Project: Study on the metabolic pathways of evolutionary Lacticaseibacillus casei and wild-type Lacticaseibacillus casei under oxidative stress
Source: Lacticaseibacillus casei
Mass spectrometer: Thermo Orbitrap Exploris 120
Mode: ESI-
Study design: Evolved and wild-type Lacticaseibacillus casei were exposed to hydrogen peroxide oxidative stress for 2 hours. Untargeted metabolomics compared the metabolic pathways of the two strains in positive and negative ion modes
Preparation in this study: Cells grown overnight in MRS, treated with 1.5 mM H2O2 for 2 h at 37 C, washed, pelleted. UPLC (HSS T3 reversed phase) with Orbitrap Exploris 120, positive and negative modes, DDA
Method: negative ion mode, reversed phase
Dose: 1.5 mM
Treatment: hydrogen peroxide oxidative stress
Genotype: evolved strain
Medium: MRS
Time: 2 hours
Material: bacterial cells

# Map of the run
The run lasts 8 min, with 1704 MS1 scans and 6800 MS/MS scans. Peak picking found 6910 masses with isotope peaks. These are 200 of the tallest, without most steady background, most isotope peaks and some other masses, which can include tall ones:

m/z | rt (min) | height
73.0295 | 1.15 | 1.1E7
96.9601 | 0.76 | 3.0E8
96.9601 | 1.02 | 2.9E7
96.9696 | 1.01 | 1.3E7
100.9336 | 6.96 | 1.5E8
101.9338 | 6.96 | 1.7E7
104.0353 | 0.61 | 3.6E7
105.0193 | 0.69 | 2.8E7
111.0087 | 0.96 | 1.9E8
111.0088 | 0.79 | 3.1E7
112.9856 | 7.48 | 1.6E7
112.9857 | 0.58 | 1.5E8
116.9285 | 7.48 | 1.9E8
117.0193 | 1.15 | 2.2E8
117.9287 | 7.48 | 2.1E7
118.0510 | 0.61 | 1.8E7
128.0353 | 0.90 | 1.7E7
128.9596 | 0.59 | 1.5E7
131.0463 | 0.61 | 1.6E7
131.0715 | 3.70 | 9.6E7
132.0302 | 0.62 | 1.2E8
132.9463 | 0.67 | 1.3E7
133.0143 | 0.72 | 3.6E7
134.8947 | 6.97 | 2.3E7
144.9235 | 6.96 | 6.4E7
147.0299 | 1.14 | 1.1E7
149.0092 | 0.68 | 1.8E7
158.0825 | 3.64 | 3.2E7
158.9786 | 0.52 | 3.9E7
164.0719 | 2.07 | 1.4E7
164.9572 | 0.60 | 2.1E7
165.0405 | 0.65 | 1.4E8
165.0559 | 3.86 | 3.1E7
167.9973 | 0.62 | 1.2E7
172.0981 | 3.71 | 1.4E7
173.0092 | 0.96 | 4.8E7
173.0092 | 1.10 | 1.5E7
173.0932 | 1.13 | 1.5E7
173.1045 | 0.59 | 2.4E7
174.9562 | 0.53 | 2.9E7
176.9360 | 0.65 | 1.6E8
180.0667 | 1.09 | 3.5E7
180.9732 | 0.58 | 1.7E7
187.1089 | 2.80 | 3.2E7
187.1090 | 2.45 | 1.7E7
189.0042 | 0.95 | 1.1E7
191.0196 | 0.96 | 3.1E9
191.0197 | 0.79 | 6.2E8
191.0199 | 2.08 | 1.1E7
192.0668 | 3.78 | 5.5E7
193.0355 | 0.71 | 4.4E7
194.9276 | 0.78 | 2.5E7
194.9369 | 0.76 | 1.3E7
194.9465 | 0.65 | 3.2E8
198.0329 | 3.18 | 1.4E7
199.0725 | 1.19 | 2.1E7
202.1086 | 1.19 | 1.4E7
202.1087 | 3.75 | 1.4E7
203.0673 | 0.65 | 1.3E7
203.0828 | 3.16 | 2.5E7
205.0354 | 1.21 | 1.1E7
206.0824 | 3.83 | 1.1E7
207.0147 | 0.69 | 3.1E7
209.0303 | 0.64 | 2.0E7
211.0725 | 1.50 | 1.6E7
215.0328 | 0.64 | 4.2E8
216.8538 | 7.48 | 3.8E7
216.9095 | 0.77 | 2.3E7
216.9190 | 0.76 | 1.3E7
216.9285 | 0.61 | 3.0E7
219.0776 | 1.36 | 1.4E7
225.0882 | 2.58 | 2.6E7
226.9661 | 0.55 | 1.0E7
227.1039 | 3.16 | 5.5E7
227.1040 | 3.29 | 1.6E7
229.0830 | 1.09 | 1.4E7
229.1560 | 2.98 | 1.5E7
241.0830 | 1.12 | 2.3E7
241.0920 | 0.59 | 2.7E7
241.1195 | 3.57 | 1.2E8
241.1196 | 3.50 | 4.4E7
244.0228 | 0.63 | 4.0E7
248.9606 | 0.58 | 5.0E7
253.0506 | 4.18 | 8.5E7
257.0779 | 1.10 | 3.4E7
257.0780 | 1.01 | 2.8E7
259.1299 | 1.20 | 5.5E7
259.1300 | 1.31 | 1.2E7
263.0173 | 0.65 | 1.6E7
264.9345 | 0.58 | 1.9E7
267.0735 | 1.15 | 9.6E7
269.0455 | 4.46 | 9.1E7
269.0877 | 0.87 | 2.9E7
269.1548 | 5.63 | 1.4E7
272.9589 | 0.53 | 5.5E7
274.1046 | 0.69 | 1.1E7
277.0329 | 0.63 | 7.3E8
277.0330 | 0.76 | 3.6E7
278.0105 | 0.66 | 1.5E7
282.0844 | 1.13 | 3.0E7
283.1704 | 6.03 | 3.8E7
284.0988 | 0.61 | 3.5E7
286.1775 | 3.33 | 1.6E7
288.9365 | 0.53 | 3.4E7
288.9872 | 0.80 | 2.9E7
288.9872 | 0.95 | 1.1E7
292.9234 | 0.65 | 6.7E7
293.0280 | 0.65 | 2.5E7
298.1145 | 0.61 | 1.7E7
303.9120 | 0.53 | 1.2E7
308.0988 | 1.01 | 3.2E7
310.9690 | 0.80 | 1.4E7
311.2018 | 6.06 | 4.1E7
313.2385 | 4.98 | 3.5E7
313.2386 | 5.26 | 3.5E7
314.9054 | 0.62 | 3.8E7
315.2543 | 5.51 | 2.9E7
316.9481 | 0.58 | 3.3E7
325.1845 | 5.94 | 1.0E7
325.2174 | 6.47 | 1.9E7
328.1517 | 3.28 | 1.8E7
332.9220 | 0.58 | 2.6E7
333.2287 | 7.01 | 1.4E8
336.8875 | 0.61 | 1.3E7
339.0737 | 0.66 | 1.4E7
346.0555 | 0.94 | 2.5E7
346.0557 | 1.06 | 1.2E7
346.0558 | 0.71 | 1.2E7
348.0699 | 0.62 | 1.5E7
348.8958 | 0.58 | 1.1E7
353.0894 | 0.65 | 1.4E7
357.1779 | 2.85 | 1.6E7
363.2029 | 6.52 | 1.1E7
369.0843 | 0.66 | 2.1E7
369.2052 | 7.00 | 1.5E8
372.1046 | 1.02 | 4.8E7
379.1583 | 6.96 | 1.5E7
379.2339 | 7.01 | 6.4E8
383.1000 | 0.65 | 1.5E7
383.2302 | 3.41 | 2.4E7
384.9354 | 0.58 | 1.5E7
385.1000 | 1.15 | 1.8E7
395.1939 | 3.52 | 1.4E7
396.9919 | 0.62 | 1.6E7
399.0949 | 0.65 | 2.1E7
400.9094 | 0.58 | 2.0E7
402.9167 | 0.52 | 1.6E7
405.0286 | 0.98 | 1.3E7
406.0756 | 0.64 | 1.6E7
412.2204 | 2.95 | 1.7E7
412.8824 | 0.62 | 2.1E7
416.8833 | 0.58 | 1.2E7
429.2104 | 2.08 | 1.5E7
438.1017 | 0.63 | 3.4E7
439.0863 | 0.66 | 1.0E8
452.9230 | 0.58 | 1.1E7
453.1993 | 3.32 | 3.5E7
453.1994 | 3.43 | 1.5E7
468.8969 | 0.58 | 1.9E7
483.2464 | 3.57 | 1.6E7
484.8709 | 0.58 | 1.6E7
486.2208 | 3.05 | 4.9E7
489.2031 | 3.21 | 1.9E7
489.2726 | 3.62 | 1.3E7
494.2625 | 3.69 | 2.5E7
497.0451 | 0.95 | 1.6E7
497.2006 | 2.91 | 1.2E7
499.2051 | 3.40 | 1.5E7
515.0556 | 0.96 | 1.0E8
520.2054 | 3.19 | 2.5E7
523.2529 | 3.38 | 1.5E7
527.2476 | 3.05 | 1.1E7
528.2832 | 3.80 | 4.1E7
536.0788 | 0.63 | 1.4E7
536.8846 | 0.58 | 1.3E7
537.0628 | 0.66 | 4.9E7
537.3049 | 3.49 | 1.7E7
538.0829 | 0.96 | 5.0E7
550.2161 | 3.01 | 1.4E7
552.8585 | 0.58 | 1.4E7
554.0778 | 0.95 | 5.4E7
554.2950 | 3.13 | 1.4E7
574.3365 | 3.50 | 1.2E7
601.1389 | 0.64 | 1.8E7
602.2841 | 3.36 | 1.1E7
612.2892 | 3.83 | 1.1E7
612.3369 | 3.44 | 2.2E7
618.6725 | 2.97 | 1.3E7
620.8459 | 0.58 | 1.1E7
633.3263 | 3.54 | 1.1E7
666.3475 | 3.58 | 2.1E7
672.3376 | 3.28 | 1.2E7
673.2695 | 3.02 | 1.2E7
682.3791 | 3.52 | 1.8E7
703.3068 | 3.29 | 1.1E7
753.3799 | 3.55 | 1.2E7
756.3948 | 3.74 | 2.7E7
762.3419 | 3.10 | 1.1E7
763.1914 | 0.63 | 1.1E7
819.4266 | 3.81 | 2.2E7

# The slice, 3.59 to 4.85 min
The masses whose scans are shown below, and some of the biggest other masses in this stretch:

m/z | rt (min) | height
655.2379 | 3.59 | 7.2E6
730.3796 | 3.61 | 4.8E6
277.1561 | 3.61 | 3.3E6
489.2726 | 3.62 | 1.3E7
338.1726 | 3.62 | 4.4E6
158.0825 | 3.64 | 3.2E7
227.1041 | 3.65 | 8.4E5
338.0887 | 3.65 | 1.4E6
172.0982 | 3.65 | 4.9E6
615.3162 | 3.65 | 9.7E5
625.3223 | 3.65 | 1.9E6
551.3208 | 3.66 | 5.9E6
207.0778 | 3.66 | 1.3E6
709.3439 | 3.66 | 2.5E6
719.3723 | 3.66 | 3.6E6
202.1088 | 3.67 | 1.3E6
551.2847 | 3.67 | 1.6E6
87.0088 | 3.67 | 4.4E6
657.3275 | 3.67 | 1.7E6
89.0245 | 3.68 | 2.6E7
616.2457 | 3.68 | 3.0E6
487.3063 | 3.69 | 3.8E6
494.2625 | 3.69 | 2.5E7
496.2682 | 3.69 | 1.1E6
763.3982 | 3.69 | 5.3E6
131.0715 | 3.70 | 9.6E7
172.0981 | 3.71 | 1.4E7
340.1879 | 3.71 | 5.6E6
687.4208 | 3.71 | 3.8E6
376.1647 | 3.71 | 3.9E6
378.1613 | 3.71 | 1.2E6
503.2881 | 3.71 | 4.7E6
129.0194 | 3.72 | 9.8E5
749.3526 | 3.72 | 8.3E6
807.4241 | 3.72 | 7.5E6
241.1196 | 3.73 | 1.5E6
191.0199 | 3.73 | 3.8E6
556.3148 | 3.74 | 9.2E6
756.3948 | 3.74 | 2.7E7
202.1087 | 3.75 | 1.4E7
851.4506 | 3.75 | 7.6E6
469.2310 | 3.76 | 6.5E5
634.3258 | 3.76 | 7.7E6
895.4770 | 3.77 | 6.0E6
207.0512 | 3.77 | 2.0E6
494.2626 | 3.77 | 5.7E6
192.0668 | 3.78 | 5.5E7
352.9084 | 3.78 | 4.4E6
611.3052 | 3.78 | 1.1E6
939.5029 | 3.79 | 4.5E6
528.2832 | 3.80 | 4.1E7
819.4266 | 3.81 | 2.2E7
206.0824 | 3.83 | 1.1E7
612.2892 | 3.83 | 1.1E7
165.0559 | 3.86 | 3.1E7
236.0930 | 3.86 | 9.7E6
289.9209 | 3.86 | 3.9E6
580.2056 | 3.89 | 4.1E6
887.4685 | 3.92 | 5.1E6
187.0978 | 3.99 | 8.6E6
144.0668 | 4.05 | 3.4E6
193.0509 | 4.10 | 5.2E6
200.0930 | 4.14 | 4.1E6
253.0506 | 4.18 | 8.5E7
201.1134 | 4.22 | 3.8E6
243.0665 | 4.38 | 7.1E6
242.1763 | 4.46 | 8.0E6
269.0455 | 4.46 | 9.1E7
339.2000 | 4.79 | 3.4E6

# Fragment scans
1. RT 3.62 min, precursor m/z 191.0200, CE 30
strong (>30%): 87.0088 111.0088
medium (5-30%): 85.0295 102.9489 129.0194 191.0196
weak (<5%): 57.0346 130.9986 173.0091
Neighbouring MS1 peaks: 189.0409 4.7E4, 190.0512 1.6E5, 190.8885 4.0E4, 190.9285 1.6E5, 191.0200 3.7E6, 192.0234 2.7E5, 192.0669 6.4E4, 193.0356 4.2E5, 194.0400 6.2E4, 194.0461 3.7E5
Neutral formula C6H8O7 ([M-H]-); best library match Citric acid, SMILES O=C(O)CC(O)(CC(=O)O)C(=O)O. Class: Carboxylic acids and derivatives.
Fragment ions: 57.0346 C3H5O- | 85.0295 C4H5O2- | 87.0088 C3H3O3- | 111.0088 C5H3O3- | 129.0194 C5H5O4- | 130.9986 C4H3O5- (piece *C(O)(CC(=O)O)C(=O)O) | 173.0091 C6H5O6- | 191.0196 C6H7O7- precursor

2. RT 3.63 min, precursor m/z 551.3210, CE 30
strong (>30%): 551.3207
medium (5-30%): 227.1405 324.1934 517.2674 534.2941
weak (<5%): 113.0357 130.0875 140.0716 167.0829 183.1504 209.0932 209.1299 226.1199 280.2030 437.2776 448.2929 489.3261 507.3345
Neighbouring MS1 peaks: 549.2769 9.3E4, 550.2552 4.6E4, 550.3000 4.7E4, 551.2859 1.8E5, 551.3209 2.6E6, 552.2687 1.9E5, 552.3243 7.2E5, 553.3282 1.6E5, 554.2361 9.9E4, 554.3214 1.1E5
[M-H]- of C26H44N6O7; a weak lead is CCC(C)C(NC(=O)C(N)CC(N)=O)C(=O)N1CCCC1C(=O)N1CCCC1C(=O)NC(CC(C)C)C(=O)O or something close to it. Confidence 0.51. Class: Polypeptides.
Structure candidates for C26H44N6O7 [M-H]-, most likely first: CCC(C)C(NC(=O)C(N)CC(N)=O)C(=O)N1CCCC1C(=O)N1CCCC1C(=O)NC(CC(C)C)C(=O)O: 0.10 | none of these: 0.90
Fragment ions: 113.0357 C4H5N2O2- | 130.0875 C6H12NO2- | 140.0716 C7H10NO2- | 167.0829 C8H11N2O2- | 183.1504 C10H19N2O- | 209.0932 C10H13N2O3- | 209.1299 C11H17N2O2- | 226.1199 C10H16N3O3- | 227.1405 C11H19N2O3- | 280.2030 C15H26N3O2- | 324.1934 C16H26N3O4- | 437.2776 C22H37N4O5- | 448.2929 C23H38N5O4- | 534.2941 C26H40N5O7- | 551.3207 C26H43N6O7- precursor

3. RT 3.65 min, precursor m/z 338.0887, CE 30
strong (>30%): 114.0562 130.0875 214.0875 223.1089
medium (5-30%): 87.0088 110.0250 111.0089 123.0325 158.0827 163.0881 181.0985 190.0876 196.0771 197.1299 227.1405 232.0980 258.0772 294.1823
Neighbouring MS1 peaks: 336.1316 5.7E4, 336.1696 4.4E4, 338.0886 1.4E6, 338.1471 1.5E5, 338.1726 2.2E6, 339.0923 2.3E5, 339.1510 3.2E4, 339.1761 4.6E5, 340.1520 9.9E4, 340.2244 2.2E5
The ion is C15H16NO8-. The spectrum may be mixed.

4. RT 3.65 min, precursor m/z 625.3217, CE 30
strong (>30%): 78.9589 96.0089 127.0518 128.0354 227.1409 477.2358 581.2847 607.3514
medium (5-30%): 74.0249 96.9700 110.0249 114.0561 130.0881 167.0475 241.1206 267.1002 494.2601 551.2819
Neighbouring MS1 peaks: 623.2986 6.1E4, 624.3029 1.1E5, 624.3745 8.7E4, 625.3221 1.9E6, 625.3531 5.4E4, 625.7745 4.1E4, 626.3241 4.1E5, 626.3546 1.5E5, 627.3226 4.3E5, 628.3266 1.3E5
By mass alone: 128.0354 C5H6NO3-, 127.0518 C5H7N2O2-, 114.0561 C5H8NO2-, 110.0249 C5H4NO2-, 96.0089 C4H2NO2-, 74.0249 C2H4NO2-. Commonly read as 74.0249 (glycinate), though other structures fit. Ranked ion formulas (unconfirmed): C26H50N4O11P-, score 0.46. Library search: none.

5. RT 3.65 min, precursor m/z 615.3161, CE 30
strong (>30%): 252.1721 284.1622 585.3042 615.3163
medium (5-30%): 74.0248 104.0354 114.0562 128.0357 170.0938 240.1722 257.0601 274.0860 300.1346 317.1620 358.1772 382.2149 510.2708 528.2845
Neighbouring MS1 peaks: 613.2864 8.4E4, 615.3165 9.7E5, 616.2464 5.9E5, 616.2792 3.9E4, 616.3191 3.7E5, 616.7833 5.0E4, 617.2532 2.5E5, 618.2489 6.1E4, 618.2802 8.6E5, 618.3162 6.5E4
Tentative composition C30H43N6O8-. This ion alone may not settle the call. Confidence 0.76.
Fragment ions: 74.0248 C2H4NO2- | 104.0354 C3H6NO3- | 114.0562 C5H8NO2- | 128.0357 C5H6NO3- | 170.0938 C7H12N3O2- | 240.1722 C12H22N3O2- | 252.1721 C13H22N3O2- | 284.1622 C13H22N3O4- | 300.1346 C16H18N3O3- | 317.1620 C16H21N4O3- | 358.1772 C19H24N3O4- | 510.2708 C27H36N5O5- | 585.3042 C29H41N6O7- | 615.3163 C30H43N6O8- precursor

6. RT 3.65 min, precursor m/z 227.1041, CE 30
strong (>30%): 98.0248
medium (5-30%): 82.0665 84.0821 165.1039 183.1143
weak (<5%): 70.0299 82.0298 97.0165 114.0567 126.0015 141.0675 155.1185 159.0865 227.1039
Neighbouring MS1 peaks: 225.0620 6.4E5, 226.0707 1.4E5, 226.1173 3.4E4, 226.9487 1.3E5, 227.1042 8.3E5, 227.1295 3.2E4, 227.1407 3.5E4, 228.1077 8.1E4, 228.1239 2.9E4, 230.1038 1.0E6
The ion is C10H15N2O4-. Confidence 0.99. Class: Carboxylic acids and derivatives. Possibly formed in the source.
Fragment ions: 82.0665 C5H8N- | 84.0821 C5H10N- | 98.0248 C4H4NO2- | 114.0567 C5H8NO2- | 155.1185 C8H15N2O- | 165.1039 C9H13N2O- | 183.1143 C9H15N2O2- | 227.1039 C10H15N2O4- precursor

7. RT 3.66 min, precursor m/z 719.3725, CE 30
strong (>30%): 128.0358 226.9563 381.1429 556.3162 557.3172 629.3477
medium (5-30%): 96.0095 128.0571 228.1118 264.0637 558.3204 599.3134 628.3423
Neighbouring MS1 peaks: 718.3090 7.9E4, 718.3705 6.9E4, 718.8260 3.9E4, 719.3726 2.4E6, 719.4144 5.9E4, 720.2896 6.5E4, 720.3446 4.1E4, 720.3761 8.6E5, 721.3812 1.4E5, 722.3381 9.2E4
By mass alone: 128.0358 C5H6NO3-, 96.0095 C4H2NO2-. Formula: undetermined. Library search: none.

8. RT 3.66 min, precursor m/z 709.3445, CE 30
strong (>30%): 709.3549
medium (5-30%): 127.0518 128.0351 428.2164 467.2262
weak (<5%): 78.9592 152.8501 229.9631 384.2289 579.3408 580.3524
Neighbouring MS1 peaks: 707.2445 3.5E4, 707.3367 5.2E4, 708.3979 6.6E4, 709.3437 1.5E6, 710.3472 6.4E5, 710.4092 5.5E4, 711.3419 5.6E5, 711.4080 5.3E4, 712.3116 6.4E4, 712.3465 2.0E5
By mass alone: 128.0351 C5H6NO3-, 127.0518 C5H7N2O2-. Formula: undetermined. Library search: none.

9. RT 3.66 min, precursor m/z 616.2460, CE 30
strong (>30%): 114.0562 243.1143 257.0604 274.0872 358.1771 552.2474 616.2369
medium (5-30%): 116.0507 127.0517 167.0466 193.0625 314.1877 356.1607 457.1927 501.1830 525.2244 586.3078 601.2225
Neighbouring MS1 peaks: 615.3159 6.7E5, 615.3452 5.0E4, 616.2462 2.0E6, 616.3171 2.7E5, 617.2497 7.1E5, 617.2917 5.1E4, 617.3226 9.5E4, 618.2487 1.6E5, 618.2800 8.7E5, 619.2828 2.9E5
Ion C29H38N5O8S-, likely [M-H]- of C29H39N5O8S; structure open. Confidence 0.79.
Structure candidates for C29H39N5O8S [M-H]-, most likely first: CS(=O)CCC(NC(=O)C1CCC(=O)N1)C(=O)N1CCCC1C(=O)NC(Cc1ccccc1)C(=O)N1CCCC1C(=O)O (in silico): 0.17 | none of these: 0.83
Fragment ions: 114.0562 C5H8NO2- | 116.0507 C8H6N- | 127.0517 C5H7N2O2- | 167.0466 C7H7N2O3- | 193.0625 C9H9N2O3- | 243.1143 C14H15N2O2- | 525.2244 C28H33N2O8- | 552.2474 C28H34N5O7- | 601.2225 C28H35N5O8S-•

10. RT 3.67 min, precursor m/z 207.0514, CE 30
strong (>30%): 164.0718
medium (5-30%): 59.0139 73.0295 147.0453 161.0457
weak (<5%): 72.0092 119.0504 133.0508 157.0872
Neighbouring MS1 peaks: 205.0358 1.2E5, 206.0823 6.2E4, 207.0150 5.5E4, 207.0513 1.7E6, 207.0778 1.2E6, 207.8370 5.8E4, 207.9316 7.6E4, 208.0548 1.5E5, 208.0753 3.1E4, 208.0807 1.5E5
The ion is C7H11O7-. Some main peaks are unassigned, so the spectrum may be mixed.

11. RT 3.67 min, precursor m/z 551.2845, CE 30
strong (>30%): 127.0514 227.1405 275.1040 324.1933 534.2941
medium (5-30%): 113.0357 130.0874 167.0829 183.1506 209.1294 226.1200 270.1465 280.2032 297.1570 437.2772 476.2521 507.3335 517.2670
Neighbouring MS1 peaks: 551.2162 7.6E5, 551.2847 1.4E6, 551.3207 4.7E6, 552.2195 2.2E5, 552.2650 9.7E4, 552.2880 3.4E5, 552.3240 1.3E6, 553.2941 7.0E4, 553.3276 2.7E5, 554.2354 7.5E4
Ion C25H39N6O8-, likely [M-H]- of C25H40N6O8; structure open. This scan alone may not settle the call. Confidence 0.93. The spectrum may be mixed.
Fragment ions: 113.0357 C4H5N2O2- | 127.0514 C5H7N2O2- | 130.0874 C6H12NO2- | 167.0829 C8H11N2O2- | 183.1506 C10H19N2O- | 209.1294 C11H17N2O2- | 226.1200 C10H16N3O3- | 227.1405 C11H19N2O3- | 270.1465 C12H20N3O4- | 275.1040 C14H15N2O4- | 280.2032 C15H26N3O2- | 297.1570 C13H21N4O4- | 324.1933 C16H26N3O4- | 437.2772 C22H37N4O5- | 476.2521 C23H34N5O6-

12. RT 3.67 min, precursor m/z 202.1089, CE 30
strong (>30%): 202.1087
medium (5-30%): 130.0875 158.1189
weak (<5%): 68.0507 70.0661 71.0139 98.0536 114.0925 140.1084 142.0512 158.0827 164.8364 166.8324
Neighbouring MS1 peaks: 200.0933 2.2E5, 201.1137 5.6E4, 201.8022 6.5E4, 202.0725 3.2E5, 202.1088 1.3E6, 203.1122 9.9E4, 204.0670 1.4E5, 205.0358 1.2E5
Ion C9H16NO4-, likely [M-H]- of C9H17NO4; structure open. Confidence 0.97. Class: Carboxylic acids and derivatives.
Structure candidates for C9H17NO4 [M-H]-, most likely first: N-Lactoyl-leucine (N-Lac-Leu), CC(C)CC(NC(=O)C(C)O)C(=O)O: 0.24 | N-Lactoyl-isoleucine (N-Lac-Ile), CCC(C)C(NC(=O)C(C)O)C(=O)O (in silico): 0.04 | none of these: 0.72
Fragment ions: 68.0507 C4H6N- | 70.0661 C4H8N- | 71.0139 C3H3O2- | 114.0925 C6H12NO- | 130.0875 C6H12NO2- | 140.1084 C8H14NO- | 142.0512 C6H8NO3- | 158.0827 C7H12NO3- | 158.1189 C8H16NO2- | 202.1087 C9H16NO4- precursor

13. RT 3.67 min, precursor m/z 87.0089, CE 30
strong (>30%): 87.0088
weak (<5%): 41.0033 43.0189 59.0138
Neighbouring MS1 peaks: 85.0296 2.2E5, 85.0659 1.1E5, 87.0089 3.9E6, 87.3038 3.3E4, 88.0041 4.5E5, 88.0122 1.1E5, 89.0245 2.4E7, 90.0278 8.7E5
The ion is C3H3O3-. Confidence 1.00.
Fragment ions: 41.0033 C2HO- | 43.0189 C2H3O- | 59.0138 C2H3O2- | 87.0088 C3H3O3- precursor

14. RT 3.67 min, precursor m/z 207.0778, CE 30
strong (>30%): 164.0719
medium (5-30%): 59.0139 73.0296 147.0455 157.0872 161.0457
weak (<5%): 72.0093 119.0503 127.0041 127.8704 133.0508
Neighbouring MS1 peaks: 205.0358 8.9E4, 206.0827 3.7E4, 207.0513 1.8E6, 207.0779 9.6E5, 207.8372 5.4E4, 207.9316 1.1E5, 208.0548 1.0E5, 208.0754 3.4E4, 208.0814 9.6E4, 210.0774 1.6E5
Tentatively N-carbamoylphenylalanine, NC(=O)NC(Cc1ccccc1)C(=O)O (C10H12N2O3, [M-H]-). Confidence 0.68. The spectrum may be mixed.
Structure candidates for C10H12N2O3 [M-H]-, most likely first: N-carbamoylphenylalanine, NC(=O)NC(Cc1ccccc1)C(=O)O: 0.68 | none of these: 0.32
Fragment ions: 59.0139 C2H3O2- | 73.0296 C3H5O2- | 147.0455 C9H7O2- | 164.0719 C9H10NO2-

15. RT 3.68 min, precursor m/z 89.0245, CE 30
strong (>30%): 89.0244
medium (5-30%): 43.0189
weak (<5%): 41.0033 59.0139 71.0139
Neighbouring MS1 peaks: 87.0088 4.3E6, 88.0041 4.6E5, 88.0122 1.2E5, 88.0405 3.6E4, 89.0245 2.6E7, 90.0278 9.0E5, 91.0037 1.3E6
The ion is C3H5O3-. Confidence 1.00.
Fragment ions: 41.0033 C2HO- | 43.0189 C2H3O- | 59.0139 C2H3O2- | 71.0139 C3H3O2- | 89.0244 C3H5O3- precursor

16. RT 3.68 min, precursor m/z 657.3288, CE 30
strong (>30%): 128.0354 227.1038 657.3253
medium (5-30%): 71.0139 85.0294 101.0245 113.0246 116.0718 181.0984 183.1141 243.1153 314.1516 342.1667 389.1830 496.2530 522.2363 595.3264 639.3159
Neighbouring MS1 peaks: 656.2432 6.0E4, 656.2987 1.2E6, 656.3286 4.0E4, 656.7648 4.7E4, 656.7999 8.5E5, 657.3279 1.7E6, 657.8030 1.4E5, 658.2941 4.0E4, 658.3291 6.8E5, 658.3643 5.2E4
Ion C32H45N6O9-, likely [M-H]- of C32H46N6O9; structure open. Confidence 0.93.
Fragment ions: 71.0139 C3H3O2- | 85.0294 C4H5O2- | 101.0245 C4H5O3- | 113.0246 C5H5O3- | 116.0718 C5H10NO2- | 128.0354 C5H6NO3- | 181.0984 C9H13N2O2- | 183.1141 C9H15N2O2- | 227.1038 C10H15N2O4- | 314.1516 C17H20N3O3- | 342.1667 C15H24N3O6- | 496.2530 C23H36N4O8-• | 522.2363 C27H32N5O6- | 595.3264 C31H43N6O6- | 639.3159 C32H43N6O8- | 657.3253 C32H45N6O9- precursor

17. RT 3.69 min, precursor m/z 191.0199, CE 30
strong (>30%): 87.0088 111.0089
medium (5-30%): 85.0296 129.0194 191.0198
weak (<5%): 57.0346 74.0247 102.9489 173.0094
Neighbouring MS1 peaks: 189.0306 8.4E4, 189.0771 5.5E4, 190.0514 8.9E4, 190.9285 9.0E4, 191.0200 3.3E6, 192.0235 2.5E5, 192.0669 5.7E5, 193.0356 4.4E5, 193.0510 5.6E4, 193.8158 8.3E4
C6H8O7, seen as [M-H]-. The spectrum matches Citric acid, O=C(O)CC(O)(CC(=O)O)C(=O)O (MSI level 2). Belongs to Organic acids and derivatives / Carboxylic acids and derivatives.
Fragment ions: 57.0346 C3H5O- | 85.0296 C4H5O2- | 87.0088 C3H3O3- | 111.0089 C5H3O3- | 129.0194 C5H5O4- | 173.0094 C6H5O6- | 191.0198 C6H7O7- precursor

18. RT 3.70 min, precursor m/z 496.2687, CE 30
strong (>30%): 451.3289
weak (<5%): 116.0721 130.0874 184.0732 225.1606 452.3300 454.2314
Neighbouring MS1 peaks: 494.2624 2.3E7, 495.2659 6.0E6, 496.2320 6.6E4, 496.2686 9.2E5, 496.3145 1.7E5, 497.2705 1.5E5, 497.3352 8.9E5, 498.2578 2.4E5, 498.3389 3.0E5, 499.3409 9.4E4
Tentative composition C23H36N5O7-. What was isolated is the M+2 isotope of that ion.

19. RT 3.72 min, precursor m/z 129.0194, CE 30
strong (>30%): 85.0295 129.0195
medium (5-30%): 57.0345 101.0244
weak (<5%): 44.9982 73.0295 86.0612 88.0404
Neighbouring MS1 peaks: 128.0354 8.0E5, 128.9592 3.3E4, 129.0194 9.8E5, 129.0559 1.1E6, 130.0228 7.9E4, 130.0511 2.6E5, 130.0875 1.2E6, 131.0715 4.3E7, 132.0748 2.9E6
Ion C5H5O4-, likely [M-H]- of C5H6O4; structure open. Confidence 0.98.
Structure candidates for C5H6O4 [M-H]-, most likely first: Citraconic acid, CC(=CC(=O)O)C(=O)O: 0.21 | 2-methyl-3,4-dioxobutanoic acid, CC(C(=O)O)C(=O)C=O: 0.07 | O=C1CCC(C(=O)O)O1: 0.04 | 2,5-dioxopentanoic acid, O=CCCC(=O)C(=O)O: 0.04 | none of these: 0.64
Fragment ions: 57.0345 C3H5O- | 85.0295 C4H5O2- | 101.0244 C4H5O3- | 129.0195 C5H5O4- precursor

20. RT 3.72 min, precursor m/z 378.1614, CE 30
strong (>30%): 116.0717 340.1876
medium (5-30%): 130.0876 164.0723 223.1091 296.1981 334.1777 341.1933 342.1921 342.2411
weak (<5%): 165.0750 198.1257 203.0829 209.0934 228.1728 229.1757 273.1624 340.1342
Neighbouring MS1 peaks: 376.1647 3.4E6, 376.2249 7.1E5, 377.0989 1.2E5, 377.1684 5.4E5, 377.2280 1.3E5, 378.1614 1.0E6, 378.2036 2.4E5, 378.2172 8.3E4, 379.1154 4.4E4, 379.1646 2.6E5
By mass alone: 130.0876 C6H12NO2-, 116.0717 C5H10NO2-. Formula: undetermined. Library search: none.

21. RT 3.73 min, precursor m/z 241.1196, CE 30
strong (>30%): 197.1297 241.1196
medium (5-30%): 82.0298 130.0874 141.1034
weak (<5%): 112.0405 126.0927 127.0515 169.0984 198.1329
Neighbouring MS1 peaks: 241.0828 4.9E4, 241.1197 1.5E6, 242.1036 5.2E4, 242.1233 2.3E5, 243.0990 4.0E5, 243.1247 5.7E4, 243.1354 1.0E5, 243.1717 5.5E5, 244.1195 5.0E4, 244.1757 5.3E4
The ion is C11H17N2O4-. Confidence 1.00. Class: Carboxylic acids and derivatives. Possibly formed in the source.
Fragment ions: 82.0298 C4H4NO- | 112.0405 C5H6NO2- | 130.0874 C6H12NO2- | 141.1034 C7H13N2O- | 197.1297 C10H17N2O2- | 241.1196 C11H17N2O4- precursor

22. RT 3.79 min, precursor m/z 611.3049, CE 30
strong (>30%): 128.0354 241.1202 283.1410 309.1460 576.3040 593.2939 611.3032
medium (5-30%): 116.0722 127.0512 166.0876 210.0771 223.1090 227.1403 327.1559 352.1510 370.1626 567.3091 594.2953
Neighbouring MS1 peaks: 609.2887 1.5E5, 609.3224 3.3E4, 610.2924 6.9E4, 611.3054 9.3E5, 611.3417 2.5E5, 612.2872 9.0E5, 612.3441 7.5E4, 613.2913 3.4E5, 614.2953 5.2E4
Losses from the precursor: H2O to 593.2939. By mass alone: 166.0876 C9H12NO2-, 128.0354 C5H6NO3-, 127.0512 C5H7N2O2-, 116.0722 C5H10NO2-. Formula: undetermined. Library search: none.

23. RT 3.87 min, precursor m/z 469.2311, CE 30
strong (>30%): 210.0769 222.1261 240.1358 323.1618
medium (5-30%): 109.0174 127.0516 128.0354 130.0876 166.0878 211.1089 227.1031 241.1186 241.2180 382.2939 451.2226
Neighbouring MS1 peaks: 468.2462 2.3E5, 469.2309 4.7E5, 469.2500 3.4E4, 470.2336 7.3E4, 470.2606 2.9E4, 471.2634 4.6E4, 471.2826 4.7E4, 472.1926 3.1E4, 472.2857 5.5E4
By mass alone: 166.0878 C9H12NO2-, 130.0876 C6H12NO2-, 128.0354 C5H6NO3-, 127.0516 C5H7N2O2-. Ranked ion formulas (unconfirmed): C21H33N4O8-, score 0.30. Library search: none.

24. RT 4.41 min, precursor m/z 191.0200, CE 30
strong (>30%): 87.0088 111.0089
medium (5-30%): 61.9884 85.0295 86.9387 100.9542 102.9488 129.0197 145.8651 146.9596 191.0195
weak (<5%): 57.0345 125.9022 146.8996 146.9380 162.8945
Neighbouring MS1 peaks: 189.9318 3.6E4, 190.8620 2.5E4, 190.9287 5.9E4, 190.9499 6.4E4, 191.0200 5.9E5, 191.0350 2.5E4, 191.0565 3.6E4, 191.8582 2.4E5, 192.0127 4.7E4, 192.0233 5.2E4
The ion is C6H7O7-. Confidence 1.00. Class: Carboxylic acids and derivatives.
Fragment ions: 85.0295 C4H5O2- | 87.0088 C3H3O3- | 111.0089 C5H3O3- | 129.0197 C5H5O4- | 191.0195 C6H7O7- precursor

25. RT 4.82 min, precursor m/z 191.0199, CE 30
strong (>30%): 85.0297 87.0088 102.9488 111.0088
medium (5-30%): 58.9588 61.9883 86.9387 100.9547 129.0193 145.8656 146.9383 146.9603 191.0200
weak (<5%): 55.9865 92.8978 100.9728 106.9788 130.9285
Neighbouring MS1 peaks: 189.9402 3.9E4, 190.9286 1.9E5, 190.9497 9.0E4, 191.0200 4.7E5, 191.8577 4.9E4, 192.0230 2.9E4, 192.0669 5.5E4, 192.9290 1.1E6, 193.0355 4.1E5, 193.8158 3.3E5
Tentatively Citric acid, O=C(O)CC(O)(CC(=O)O)C(=O)O (C6H8O7, [M-H]-). Confidence 0.55. Class: Carboxylic acids and derivatives.
Structure candidates for C6H8O7 [M-H]-, most likely first: Citric acid, O=C(O)CC(O)(CC(=O)O)C(=O)O: 0.55 | none of these: 0.45
Fragment ions: 85.0297 C4H5O2- | 87.0088 C3H3O3- | 111.0088 C5H3O3- | 129.0193 C5H5O4- | 191.0200 C6H7O7- precursor

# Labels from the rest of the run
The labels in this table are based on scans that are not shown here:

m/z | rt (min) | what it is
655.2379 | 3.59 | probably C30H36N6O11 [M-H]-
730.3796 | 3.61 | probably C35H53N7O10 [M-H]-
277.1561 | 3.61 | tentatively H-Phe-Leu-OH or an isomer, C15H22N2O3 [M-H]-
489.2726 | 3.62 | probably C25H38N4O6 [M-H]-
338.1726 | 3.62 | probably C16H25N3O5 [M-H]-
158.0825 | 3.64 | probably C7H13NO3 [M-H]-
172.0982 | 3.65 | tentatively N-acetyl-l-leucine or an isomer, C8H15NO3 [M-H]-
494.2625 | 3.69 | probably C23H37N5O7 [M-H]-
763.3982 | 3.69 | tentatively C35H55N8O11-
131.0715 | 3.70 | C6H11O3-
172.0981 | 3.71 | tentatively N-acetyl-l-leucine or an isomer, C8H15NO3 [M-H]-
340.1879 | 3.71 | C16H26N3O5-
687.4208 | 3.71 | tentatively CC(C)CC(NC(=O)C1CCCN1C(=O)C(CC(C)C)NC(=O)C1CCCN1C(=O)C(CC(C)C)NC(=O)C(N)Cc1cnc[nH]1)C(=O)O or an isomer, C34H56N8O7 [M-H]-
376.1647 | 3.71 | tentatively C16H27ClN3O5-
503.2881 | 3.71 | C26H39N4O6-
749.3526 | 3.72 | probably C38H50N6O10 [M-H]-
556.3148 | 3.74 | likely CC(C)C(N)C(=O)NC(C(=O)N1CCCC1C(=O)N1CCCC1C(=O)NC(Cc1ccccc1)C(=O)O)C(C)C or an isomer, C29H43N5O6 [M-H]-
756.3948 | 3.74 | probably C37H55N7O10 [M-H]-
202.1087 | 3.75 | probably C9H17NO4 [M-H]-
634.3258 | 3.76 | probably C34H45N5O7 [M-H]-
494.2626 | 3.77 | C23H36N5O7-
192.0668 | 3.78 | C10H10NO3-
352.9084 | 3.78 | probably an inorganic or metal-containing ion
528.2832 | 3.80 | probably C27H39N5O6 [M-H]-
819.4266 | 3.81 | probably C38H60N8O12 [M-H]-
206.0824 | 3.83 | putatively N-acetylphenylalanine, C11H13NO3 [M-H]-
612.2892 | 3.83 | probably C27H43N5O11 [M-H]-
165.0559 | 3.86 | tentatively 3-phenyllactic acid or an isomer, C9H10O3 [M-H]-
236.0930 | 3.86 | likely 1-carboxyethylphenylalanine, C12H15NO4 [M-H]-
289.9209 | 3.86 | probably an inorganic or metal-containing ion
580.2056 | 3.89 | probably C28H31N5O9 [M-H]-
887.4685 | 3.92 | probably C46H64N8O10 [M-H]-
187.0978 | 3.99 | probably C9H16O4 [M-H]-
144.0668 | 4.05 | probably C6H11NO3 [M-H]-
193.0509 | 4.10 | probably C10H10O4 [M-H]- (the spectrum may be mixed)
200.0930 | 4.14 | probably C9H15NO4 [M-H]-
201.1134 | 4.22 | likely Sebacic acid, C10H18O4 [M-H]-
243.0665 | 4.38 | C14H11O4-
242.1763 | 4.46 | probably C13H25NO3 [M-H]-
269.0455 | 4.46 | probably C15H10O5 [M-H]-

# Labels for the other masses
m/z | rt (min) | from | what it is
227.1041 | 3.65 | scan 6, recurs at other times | C10H15N2O4- (perhaps background, or a peak's tail)
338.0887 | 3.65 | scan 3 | probably C15H16NO8- (the spectrum may be mixed)
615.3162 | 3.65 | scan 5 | tentatively C30H43N6O8-
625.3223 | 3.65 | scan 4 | no label
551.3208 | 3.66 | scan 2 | tentatively CCC(C)C(NC(=O)C(N)CC(N)=O)C(=O)N1CCCC1C(=O)N1CCCC1C(=O)NC(CC(C)C)C(=O)O or an isomer, C26H44N6O7 [M-H]-
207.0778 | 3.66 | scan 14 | tentatively N-carbamoylphenylalanine, C10H12N2O3 [M-H]- (the spectrum may be mixed)
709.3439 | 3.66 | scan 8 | no label
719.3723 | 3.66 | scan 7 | no label
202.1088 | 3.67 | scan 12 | probably C9H17NO4 [M-H]-
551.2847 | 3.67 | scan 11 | probably C25H40N6O8 [M-H]- (the spectrum may be mixed)
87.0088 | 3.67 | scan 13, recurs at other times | C3H3O3- (perhaps background, or a peak's tail)
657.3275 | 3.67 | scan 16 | probably C32H46N6O9 [M-H]-
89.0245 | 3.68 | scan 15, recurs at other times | C3H5O3- (perhaps background, or a peak's tail)
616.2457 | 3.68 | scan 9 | probably C29H39N5O8S [M-H]-
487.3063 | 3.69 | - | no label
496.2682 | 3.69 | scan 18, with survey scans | probably an isotope peak of 494.2625
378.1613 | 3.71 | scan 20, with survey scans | probably an isotope peak of 376.1647
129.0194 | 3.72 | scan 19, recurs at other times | probably C5H6O4 [M-H]- (perhaps background, or a peak's tail)
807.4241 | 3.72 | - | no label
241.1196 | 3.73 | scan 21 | C11H17N2O4-
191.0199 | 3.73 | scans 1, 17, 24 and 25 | putatively Citric acid, C6H8O7 [M-H]-
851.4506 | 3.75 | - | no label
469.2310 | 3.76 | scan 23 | no label
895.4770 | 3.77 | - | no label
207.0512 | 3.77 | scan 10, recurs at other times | probably C7H11O7- (the spectrum may be mixed) (perhaps background, or a peak's tail)
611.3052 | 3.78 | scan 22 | no label
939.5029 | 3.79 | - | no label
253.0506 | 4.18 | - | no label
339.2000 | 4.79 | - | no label